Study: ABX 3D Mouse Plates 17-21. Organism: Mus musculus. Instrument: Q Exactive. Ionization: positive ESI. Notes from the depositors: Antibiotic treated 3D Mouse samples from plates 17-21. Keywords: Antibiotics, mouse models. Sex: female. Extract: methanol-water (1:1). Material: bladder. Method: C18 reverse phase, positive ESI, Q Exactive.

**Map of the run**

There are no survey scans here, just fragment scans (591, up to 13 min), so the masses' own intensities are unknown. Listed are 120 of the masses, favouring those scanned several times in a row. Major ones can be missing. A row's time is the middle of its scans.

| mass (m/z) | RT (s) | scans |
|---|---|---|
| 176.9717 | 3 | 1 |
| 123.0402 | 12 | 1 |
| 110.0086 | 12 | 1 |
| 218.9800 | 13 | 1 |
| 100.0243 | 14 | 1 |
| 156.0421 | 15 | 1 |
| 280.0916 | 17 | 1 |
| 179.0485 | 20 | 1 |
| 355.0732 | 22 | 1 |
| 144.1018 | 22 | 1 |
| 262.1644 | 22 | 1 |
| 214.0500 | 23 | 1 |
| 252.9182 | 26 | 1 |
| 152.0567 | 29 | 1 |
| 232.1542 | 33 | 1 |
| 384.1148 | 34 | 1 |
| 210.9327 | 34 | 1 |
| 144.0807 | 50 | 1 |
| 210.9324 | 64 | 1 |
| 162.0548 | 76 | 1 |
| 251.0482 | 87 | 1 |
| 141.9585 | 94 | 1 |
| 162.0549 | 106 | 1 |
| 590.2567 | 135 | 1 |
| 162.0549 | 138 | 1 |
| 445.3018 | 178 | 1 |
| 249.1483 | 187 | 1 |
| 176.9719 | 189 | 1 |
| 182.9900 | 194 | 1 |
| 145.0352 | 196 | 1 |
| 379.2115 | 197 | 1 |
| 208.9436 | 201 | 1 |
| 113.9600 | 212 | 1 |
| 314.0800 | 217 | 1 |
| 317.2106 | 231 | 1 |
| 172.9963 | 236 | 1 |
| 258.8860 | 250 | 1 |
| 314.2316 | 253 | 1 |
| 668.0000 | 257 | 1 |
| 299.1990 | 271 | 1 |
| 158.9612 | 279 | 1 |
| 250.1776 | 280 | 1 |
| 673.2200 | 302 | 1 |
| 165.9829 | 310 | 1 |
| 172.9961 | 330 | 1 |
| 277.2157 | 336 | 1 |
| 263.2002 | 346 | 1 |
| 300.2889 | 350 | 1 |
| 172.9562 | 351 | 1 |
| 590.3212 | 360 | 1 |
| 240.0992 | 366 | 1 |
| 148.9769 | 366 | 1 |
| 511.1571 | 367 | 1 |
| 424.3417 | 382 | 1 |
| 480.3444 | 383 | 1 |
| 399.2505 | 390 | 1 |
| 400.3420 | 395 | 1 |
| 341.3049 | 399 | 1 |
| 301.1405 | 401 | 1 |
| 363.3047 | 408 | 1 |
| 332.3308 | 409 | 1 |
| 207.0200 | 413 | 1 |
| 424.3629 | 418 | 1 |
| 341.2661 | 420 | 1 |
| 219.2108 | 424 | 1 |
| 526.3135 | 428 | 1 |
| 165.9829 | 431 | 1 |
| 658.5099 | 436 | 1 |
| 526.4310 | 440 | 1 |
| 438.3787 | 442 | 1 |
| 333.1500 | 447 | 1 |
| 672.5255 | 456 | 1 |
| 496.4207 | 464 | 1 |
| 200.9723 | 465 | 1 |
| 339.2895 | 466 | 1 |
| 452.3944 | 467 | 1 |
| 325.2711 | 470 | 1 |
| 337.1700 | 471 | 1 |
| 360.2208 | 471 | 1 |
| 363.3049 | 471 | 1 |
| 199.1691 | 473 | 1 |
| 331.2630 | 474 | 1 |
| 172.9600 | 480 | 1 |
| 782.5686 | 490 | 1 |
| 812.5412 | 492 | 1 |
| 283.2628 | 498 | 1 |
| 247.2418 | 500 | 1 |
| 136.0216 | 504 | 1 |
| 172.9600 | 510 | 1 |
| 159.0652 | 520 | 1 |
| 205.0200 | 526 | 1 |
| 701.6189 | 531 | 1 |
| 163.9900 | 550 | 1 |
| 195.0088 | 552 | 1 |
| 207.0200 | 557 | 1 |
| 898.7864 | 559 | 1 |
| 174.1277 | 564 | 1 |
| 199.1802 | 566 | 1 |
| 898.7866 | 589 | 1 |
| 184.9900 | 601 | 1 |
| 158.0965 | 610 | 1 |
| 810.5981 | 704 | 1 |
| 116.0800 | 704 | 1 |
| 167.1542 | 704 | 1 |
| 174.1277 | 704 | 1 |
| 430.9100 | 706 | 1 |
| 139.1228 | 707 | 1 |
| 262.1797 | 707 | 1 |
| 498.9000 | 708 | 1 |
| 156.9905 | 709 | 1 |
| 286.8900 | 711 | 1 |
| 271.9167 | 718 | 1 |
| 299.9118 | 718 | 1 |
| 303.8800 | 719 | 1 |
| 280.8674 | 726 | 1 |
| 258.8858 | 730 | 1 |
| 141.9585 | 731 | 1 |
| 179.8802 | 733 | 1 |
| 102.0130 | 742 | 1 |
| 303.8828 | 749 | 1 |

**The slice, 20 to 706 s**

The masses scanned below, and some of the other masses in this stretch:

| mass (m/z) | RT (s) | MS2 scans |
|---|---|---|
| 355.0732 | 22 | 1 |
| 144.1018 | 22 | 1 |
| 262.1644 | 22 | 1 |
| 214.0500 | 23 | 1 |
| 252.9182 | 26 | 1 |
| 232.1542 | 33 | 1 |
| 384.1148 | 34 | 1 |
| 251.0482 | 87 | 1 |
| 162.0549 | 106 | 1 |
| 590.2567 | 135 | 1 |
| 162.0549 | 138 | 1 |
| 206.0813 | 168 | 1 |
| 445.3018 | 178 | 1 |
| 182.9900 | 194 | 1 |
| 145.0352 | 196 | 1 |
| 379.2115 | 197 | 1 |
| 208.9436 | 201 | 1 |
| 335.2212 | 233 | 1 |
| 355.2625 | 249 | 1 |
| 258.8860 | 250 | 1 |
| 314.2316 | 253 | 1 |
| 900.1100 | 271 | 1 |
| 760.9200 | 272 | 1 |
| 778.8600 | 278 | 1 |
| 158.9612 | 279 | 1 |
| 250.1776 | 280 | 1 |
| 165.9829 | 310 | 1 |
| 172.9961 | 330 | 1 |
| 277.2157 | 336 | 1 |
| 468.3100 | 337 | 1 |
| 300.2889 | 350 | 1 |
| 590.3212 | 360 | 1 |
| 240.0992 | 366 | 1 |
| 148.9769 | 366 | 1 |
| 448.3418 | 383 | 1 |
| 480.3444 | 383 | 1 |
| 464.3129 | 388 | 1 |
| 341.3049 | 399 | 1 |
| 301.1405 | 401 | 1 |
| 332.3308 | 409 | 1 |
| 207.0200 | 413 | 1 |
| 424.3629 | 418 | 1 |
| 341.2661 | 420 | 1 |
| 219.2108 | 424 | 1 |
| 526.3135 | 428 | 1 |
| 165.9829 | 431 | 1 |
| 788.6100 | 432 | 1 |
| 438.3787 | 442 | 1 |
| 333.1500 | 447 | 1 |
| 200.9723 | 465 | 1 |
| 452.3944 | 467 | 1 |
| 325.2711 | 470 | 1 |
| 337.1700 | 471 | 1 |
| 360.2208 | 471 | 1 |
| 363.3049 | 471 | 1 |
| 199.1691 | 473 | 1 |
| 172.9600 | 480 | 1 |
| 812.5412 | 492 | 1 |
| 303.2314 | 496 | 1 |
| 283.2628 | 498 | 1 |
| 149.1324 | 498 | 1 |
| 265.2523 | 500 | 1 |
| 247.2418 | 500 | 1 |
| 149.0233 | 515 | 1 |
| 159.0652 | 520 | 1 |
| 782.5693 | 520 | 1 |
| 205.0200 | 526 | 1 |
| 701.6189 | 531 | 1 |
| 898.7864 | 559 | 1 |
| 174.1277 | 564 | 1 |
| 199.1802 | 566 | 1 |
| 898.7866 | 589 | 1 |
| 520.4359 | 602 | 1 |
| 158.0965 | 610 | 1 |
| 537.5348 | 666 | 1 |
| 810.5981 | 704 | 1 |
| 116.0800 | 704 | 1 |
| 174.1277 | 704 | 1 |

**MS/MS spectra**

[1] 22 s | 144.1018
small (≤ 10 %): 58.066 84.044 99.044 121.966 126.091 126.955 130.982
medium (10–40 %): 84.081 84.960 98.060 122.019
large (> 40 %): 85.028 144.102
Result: The ion is C7H14NO2+.
Annotated peaks:
- 58.066: C3H8N+
- 84.044: C4H6NO+
- 84.081: C5H10N+
- 85.028: C4H5O2+
- 98.060: C5H8NO+
- 99.044: C5H7O2+
- 126.091: C7H12NO+
- 144.102: C7H14NO2+ (precursor)
Structure candidates for C7H14NO2 [M]+, most likely first:
- 20% 4-(trimethylammonio)but-2-enoate, C[N+](C)(C)CC=CC(=O)O
- 80% something else

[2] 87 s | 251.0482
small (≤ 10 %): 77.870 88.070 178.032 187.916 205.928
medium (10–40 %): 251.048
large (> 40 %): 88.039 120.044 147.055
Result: C11H11N2O3S+; most likely C11H10N2O3S as [M+H]+. No structure assigned.
Annotated peaks:
- 88.039: C3H6NO2+
- 120.044: C7H6NO+
- 147.055: C8H7N2O+
- 178.032: C9H8NOS+
- 251.048: C11H11N2O3S+ (precursor)
Structure candidates for C11H10N2O3S [M+H]+, most likely first:
- 26% O=C(O)C1CSC2(N1)C(=O)Nc1ccccc12
- 9% O=C(O)C1CSC2Nc3ccccc3C(=O)N21 (in silico)
- 65% something else

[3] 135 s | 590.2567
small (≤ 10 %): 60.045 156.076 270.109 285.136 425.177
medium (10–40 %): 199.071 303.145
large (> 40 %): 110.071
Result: C26H36N7O9+; most likely C26H35N7O9 as [M+H]+. No structure assigned. Likely class: Polypeptides.
Annotated peaks:
- 110.071: C5H8N3+
- 199.071: C8H11N2O4+
- 303.145: C15H19N4O3+
Structure candidates for C26H35N7O9 [M+H]+, most likely first:
- 4% CC(NC(=O)C(NC(=O)C(N)CC(=O)O)C(C)O)C(=O)NC(Cc1cnc[nH]1)C(=O)NC(Cc1ccccc1)C(=O)O (in silico)
- 3% CC(NC(=O)C(CCC(=O)O)NC(=O)C(N)CO)C(=O)NC(Cc1cnc[nH]1)C(=O)NC(Cc1ccccc1)C(=O)O (in silico)
- 3% CC(NC(=O)C(CO)NC(=O)C(N)CCC(=O)O)C(=O)NC(Cc1cnc[nH]1)C(=O)NC(Cc1ccccc1)C(=O)O (in silico)
- 90% something else

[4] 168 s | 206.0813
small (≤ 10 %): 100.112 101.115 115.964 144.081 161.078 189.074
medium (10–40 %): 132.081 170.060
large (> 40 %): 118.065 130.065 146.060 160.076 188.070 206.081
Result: [M+H]+ of Indolelactic acid (C11H11NO3); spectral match. O=C(O)C(O)Cc1c[nH]c2ccccc12. Belongs to Indoles and derivatives.
Annotated peaks:
- 118.065: C8H8N+ (piece *c1c[nH]c2ccccc12)
- 130.065: C9H8N+ indolylmethyl (quinolinium)
- 132.081: C9H10N+ (piece *Cc1c[nH]c2ccccc12)
- 144.081: C10H10N+
- 146.060: C9H8NO+
- 160.076: C10H10NO+
- 170.060: C11H8NO+
- 188.070: C11H10NO2+
- 206.081: C11H12NO3+ (precursor)

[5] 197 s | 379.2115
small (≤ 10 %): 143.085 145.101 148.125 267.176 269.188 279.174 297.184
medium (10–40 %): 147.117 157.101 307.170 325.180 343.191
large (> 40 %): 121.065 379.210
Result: C21H31O6+; most likely C21H30O6 as [M+H]+. No structure assigned. Likely class: Steroids and steroid derivatives.
Annotated peaks:
- 121.065: C8H9O+
- 143.085: C11H11+
- 145.101: C11H13+
- 147.117: C11H15+
- 157.101: C12H13+
- 279.174: C20H23O+
- 297.184: C20H25O2+
- 307.170: C21H23O2+
- 325.180: C21H25O3+
- 343.191: C21H27O4+
- 379.210: C21H31O6+ (precursor)
Structure candidates for C21H30O6 [M+H]+, most likely first:
- 21% CC12CCC(=O)C=C1CCC1C2C(O)CC2(C)C1CCC2(O)C(=O)C(O)O
- 13% 18-hydroxycortisol, CC12CCC(=O)C=C1CCC1C2C(O)CC2(CO)C1CCC2(O)C(=O)CO
- 8% CC12CCC(=O)CC1=CCC1C2C(O)CC2(C)C1CC(O)C2(O)C(=O)CO
- 7% CC12CCC(=O)C=C1CCC1C2C(O)CC2(C)C(O)(C(=O)CO)CCC12O
- 5% CC12CCC(=O)C=C1CCC1C2C(O)(O)CC2(C)C1CCC2(O)C(=O)CO
- 46% something else

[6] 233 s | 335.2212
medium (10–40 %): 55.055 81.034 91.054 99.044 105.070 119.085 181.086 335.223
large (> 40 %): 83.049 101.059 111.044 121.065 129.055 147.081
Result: The ion is C20H31O4+.
Annotated peaks:
- 55.055: C4H7+
- 81.034: C5H5O+
- 83.049: C5H7O+
- 91.054: C7H7+
- 99.044: C5H7O2+
- 101.059: C5H9O2+
- 105.070: C8H9+
- 111.044: C6H7O2+
- 119.085: C9H11+
- 121.065: C8H9O+
- 129.055: C6H9O3+
- 147.081: C10H11O+
- 181.086: C10H13O3+
- 335.223: C20H31O4+ (precursor)
Structure candidates, most likely first:
- 25% PGI2, CCCCCC(O)C=CC1C(O)CC2OC(=CCCCC(=O)O)CC21 as [M+H-H2O]+
- 8% 6-keto-PGF1a, CCCCCC(O)C=CC1C(O)CC(O)C1CC(=O)CCCCC(=O)O as [M+H-2H2O]+
- 67% something else

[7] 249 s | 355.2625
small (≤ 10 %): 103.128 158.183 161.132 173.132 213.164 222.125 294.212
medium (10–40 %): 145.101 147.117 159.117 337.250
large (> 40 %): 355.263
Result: Best ion formula, uncertain: C24H35O2+.
Annotated peaks:
- 145.101: C11H13+
- 147.117: C11H15+
- 159.117: C12H15+
- 161.132: C12H17+
- 173.132: C13H17+
- 213.164: C16H21+
- 355.263: C24H35O2+ (precursor)

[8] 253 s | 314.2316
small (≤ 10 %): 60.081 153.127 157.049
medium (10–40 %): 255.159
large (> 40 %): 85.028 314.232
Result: Lipid CAR 10:1 (C17H32NO4, [M]+), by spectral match. (acylcarnitine).
Annotated peaks:
- 60.081: C3H10N+
- 85.028: C4H5O2+
- 153.127: C10H17O+
- 255.159: C14H23O4+
- 314.232: C17H32NO4+ (precursor)

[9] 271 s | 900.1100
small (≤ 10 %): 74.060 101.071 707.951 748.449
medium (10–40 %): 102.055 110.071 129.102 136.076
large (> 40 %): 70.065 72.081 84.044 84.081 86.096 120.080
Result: Small ions: 136.076 C8H10NO+, 129.102 C6H13N2O+, 120.080 C8H10N+, 110.071 C5H8N3+, 102.055 C4H8NO2+, 101.071 C4H9N2O+, 86.096 C5H12N+, 84.081 C5H10N+, 84.044 C4H6NO+, 74.060 C3H8NO+, 72.081 C4H10N+, 70.065 C4H8N+. Formula: undetermined. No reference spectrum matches.

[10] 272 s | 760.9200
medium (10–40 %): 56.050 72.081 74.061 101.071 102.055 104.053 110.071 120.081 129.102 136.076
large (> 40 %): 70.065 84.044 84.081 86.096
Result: Small ions: 136.076 C8H10NO+, 129.102 C6H13N2O+, 120.081 C8H10N+, 110.071 C5H8N3+, 102.055 C4H8NO2+, 101.071 C4H9N2O+, 86.096 C5H12N+, 84.081 C5H10N+, 84.044 C4H6NO+, 74.061 C3H8NO+, 72.081 C4H10N+, 70.065 C4H8N+, 56.050 C3H6N+. Formula: undetermined. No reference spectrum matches.

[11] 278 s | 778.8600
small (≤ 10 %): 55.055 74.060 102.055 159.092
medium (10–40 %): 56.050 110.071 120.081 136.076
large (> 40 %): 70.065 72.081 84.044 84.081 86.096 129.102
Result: Small ions: 159.092 C10H11N2+, 136.076 C8H10NO+, 129.102 C6H13N2O+, 120.081 C8H10N+, 110.071 C5H8N3+, 102.055 C4H8NO2+, 86.096 C5H12N+, 84.081 C5H10N+, 84.044 C4H6NO+, 74.060 C3H8NO+, 72.081 C4H10N+, 70.065 C4H8N+, 56.050 C3H6N+, 55.055 C4H7+. Formula: undetermined. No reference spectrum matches.

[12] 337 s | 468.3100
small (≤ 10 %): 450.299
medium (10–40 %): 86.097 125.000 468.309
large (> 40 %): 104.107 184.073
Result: Lipid LPC 14:0 (C22H47NO7P, [M]+), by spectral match. (lysophosphatidylcholine).
Annotated peaks:
- 86.097: C5H12N+
- 104.107: C5H14NO+
- 125.000: C2H6O4P+
- 184.073: C5H15NO4P+
- 450.299: C22H45NO6P+
- 468.309: C22H47NO7P+ (precursor)

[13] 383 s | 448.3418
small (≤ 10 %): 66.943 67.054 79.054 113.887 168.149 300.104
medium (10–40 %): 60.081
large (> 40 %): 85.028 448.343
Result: The ion is C27H46NO4+. Likely class: Fatty Acyls.
Annotated peaks:
- 60.081: C3H10N+
- 67.054: C5H7+
- 79.054: C6H7+
- 85.028: C4H5O2+
- 448.343: C27H46NO4+ (precursor)

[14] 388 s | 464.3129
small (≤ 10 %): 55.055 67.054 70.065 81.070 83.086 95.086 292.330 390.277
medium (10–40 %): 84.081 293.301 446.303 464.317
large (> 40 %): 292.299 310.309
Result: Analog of LPE O-16:1; mass difference +26.0157, +C2H2. Formula C23H46NO6P, [M+H]+. Most simply C2H2 more (two carbons and a double bond), position undetermined. The link is tentative.
Annotated peaks:
- 81.070: C6H9+
- 83.086: C6H11+
- 84.081: C5H10N+
- 95.086: C7H11+
- 292.299: C20H38N+
- 310.309: C20H40NO+
- 390.277: C20H41NO4P+
- 446.303: C23H45NO5P+
- 464.317: C23H47NO6P+ (precursor)

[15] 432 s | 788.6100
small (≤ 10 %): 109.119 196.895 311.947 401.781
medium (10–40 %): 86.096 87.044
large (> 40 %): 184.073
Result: Small ions: 87.044 C4H7O2+, 86.096 C5H12N+. Formula: undetermined. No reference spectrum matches.

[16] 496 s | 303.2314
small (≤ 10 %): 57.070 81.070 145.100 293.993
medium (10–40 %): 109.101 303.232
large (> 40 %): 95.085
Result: The ion is C20H31O2+.
Annotated peaks:
- 57.070: C4H9+
- 81.070: C6H9+
- 95.085: C7H11+
- 109.101: C8H13+
- 145.100: C11H13+
- 303.232: C20H31O2+ (precursor)

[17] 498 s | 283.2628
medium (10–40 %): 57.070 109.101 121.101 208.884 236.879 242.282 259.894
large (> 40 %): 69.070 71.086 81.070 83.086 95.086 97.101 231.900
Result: The ion is C18H35O2+.
Annotated peaks:
- 57.070: C4H9+
- 69.070: C5H9+
- 71.086: C5H11+
- 81.070: C6H9+
- 83.086: C6H11+
- 95.086: C7H11+
- 97.101: C7H13+
- 109.101: C8H13+
- 121.101: C9H13+

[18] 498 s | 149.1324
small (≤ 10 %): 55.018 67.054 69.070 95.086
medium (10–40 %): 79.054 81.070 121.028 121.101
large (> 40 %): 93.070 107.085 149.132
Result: The ion is C11H17+.
Annotated peaks:
- 67.054: C5H7+
- 69.070: C5H9+
- 79.054: C6H7+
- 81.070: C6H9+
- 93.070: C7H9+
- 95.086: C7H11+
- 107.085: C8H11+
- 121.101: C9H13+
- 149.132: C11H17+ (precursor)

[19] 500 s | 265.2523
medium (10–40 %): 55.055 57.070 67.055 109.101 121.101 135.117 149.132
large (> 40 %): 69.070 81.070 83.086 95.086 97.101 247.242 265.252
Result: The ion is C18H33O+. Likely class: Fatty Acyls.
Annotated peaks:
- 55.055: C4H7+
- 57.070: C4H9+
- 67.055: C5H7+
- 69.070: C5H9+
- 81.070: C6H9+
- 83.086: C6H11+
- 95.086: C7H11+
- 97.101: C7H13+
- 109.101: C8H13+
- 121.101: C9H13+
- 135.117: C10H15+
- 149.132: C11H17+
- 247.242: C18H31+
- 265.252: C18H33O+ (precursor)

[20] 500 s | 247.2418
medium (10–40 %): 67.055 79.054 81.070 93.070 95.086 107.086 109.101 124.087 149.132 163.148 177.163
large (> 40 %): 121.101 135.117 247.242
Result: The ion is C18H31+.
Annotated peaks:
- 67.055: C5H7+
- 79.054: C6H7+
- 81.070: C6H9+
- 93.070: C7H9+
- 95.086: C7H11+
- 107.086: C8H11+
- 109.101: C8H13+
- 121.101: C9H13+
- 135.117: C10H15+
- 149.132: C11H17+
- 163.148: C12H19+
- 177.163: C13H21+
- 247.242: C18H31+ (precursor)

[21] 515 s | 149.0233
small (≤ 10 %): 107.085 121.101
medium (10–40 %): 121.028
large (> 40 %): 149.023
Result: The ion is C8H5O3+.
Annotated peaks:
- 121.028: C7H5O2+
- 149.023: C8H5O3+ (precursor)

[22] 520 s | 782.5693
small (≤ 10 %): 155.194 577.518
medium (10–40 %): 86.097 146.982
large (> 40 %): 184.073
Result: The ion is C42H82NNaO8P+. Likely class: Glycerophospholipids.
Annotated peaks:
- 86.097: C5H12N+
- 146.982: C2H5NaO4P+

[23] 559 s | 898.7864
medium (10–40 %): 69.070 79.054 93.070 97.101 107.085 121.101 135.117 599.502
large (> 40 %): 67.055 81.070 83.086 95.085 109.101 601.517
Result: Level 3: TG 54:5 | C57H100O6 | [M+NH4]+.
Annotated peaks:
- 67.055: C5H7+
- 69.070: C5H9+
- 79.054: C6H7+
- 81.070: C6H9+
- 83.086: C6H11+
- 93.070: C7H9+
- 95.085: C7H11+
- 97.101: C7H13+
- 107.085: C8H11+
- 109.101: C8H13+
- 121.101: C9H13+
- 135.117: C10H15+
- 599.502: C39H67O4+
- 601.517: C39H69O4+

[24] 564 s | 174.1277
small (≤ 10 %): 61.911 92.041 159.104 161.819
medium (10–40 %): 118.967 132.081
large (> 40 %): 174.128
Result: C12H16N+; most likely C12H15N as [M+H]+. No structure assigned.
Annotated peaks:
- 132.081: C9H10N+
- 159.104: C11H13N+•
- 174.128: C12H16N+ (precursor)

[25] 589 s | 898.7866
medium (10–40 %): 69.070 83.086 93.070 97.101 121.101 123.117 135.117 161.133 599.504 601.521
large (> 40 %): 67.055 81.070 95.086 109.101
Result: Lipid: TG 54:5 (C57H100O6, [M+NH4]+). Only the total of carbons and double bonds is known.
Annotated peaks:
- 67.055: C5H7+
- 69.070: C5H9+
- 81.070: C6H9+
- 83.086: C6H11+
- 93.070: C7H9+
- 95.086: C7H11+
- 97.101: C7H13+
- 109.101: C8H13+
- 121.101: C9H13+
- 123.117: C9H15+
- 135.117: C10H15+
- 161.133: C12H17+
- 599.504: C39H67O4+
- 601.521: C39H69O4+

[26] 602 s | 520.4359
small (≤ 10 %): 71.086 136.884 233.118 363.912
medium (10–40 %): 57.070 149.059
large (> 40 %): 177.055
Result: C32H58NO4+; most likely C32H54O4 as [M+NH4]+. No structure assigned.
Annotated peaks:
- 57.070: C4H9+
- 71.086: C5H11+
- 149.059: C9H9O2+
- 177.055: C10H9O3+
- 233.118: C14H17O3+

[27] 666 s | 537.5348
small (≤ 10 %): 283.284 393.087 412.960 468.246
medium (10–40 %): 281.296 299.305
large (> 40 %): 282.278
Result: C34H69N2O2+; most likely C34H68N2O2 as [M+H]+. No structure assigned. Likely class: Fatty Acyls.
Annotated peaks:
- 281.296: C18H37N2+
- 282.278: C18H36NO+
- 299.305: C18H39N2O+
Structure candidates for C34H68N2O2 [M+H]+, most likely first:
- 58% N-[2-(hexadecanoylamino)ethyl]hexadecanamide, CCCCCCCCCCCCCCCC(=O)NCCNC(=O)CCCCCCCCCCCCCCC
- 42% something else

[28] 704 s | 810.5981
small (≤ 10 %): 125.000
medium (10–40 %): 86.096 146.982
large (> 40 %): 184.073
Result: C46H85NO8P+; most likely C46H84NO8P as [M+H]+. No structure assigned. Likely class: Glycerophospholipids.
Annotated peaks:
- 86.096: C5H12N+
- 125.000: C2H6O4P+
- 184.073: C5H15NO4P+

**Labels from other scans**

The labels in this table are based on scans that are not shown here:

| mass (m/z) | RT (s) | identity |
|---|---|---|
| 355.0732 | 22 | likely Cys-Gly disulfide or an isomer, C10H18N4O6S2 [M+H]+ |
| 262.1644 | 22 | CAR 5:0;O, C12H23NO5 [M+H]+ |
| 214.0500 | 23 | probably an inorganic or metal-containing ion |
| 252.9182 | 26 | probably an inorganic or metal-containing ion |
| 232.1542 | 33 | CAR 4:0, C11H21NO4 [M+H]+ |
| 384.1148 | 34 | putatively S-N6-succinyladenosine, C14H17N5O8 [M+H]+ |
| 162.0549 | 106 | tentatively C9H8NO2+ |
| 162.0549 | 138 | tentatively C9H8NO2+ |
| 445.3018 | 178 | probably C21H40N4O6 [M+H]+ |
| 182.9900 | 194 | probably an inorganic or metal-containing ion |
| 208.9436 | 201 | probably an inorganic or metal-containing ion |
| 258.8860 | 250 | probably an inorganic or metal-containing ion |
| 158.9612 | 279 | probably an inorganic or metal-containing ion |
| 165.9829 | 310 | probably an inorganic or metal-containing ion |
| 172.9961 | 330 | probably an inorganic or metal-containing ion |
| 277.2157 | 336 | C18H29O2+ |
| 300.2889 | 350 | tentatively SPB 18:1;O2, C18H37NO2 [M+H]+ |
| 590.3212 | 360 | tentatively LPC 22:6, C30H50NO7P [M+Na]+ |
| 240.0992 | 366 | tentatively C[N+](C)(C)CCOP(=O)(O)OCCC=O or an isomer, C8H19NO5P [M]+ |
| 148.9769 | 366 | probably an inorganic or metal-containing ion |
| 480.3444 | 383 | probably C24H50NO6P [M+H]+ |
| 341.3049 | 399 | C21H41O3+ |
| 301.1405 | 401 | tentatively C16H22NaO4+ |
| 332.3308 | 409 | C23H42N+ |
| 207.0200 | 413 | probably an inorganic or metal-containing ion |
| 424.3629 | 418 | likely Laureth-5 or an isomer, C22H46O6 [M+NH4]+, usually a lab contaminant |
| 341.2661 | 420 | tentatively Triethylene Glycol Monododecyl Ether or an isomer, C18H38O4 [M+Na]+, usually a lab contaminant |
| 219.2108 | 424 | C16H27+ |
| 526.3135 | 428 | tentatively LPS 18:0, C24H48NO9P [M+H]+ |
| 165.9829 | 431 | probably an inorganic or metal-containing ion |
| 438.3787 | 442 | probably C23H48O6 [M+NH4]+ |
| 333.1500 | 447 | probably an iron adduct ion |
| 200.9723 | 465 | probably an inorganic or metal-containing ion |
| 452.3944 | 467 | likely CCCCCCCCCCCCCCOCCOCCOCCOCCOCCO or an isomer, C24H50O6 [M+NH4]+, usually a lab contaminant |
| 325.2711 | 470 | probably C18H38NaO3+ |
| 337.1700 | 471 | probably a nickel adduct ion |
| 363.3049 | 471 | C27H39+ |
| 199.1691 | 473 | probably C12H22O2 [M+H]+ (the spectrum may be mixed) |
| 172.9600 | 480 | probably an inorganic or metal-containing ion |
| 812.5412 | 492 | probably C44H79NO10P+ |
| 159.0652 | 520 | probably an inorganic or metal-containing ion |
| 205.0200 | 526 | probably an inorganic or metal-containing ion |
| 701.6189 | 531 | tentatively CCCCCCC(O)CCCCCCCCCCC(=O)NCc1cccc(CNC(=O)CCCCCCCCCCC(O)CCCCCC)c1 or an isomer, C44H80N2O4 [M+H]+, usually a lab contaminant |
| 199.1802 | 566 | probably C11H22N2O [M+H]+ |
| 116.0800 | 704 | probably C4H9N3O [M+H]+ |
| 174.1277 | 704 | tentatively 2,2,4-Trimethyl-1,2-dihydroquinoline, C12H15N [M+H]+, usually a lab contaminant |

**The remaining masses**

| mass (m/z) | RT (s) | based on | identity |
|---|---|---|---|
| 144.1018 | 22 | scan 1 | C7H14NO2+ |
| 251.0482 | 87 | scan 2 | probably C11H10N2O3S [M+H]+ |
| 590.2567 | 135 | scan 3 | probably C26H35N7O9 [M+H]+ |
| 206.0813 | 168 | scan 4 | putatively Indolelactic acid, C11H11NO3 [M+H]+ |
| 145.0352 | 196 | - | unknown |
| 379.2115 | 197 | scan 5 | probably C21H30O6 [M+H]+ |
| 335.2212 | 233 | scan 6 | C20H31O4+ |
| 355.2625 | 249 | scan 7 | tentatively C24H35O2+ |
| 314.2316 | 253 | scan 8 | putatively CAR 10:1, C17H32NO4 [M]+ |
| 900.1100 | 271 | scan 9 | unknown |
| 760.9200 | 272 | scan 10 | unknown |
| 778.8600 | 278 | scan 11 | unknown |
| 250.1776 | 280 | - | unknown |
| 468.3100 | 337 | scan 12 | putatively LPC 14:0, C22H47NO7P [M]+ |
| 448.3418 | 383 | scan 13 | C27H46NO4+ |
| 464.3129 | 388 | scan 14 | probably C23H46NO6P [M+H]+ |
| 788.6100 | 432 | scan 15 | unknown |
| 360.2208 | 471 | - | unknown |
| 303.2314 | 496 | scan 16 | C20H31O2+ |
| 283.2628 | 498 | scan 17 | C18H35O2+ |
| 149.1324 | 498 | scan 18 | C11H17+ |
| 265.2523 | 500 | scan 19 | C18H33O+ |
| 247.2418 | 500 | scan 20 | C18H31+ |
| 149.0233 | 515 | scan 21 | C8H5O3+ |
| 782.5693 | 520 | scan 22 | C42H82NNaO8P+ |
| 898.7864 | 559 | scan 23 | TG 54:5, C57H100O6 [M+NH4]+ |
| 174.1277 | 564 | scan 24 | probably C12H15N [M+H]+ |
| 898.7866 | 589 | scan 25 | TG 54:5, C57H100O6 [M+NH4]+ |
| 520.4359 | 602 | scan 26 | probably C32H54O4 [M+NH4]+ |
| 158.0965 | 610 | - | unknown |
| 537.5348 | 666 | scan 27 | probably C34H68N2O2 [M+H]+ |
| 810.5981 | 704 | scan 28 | probably C46H84NO8P [M+H]+ |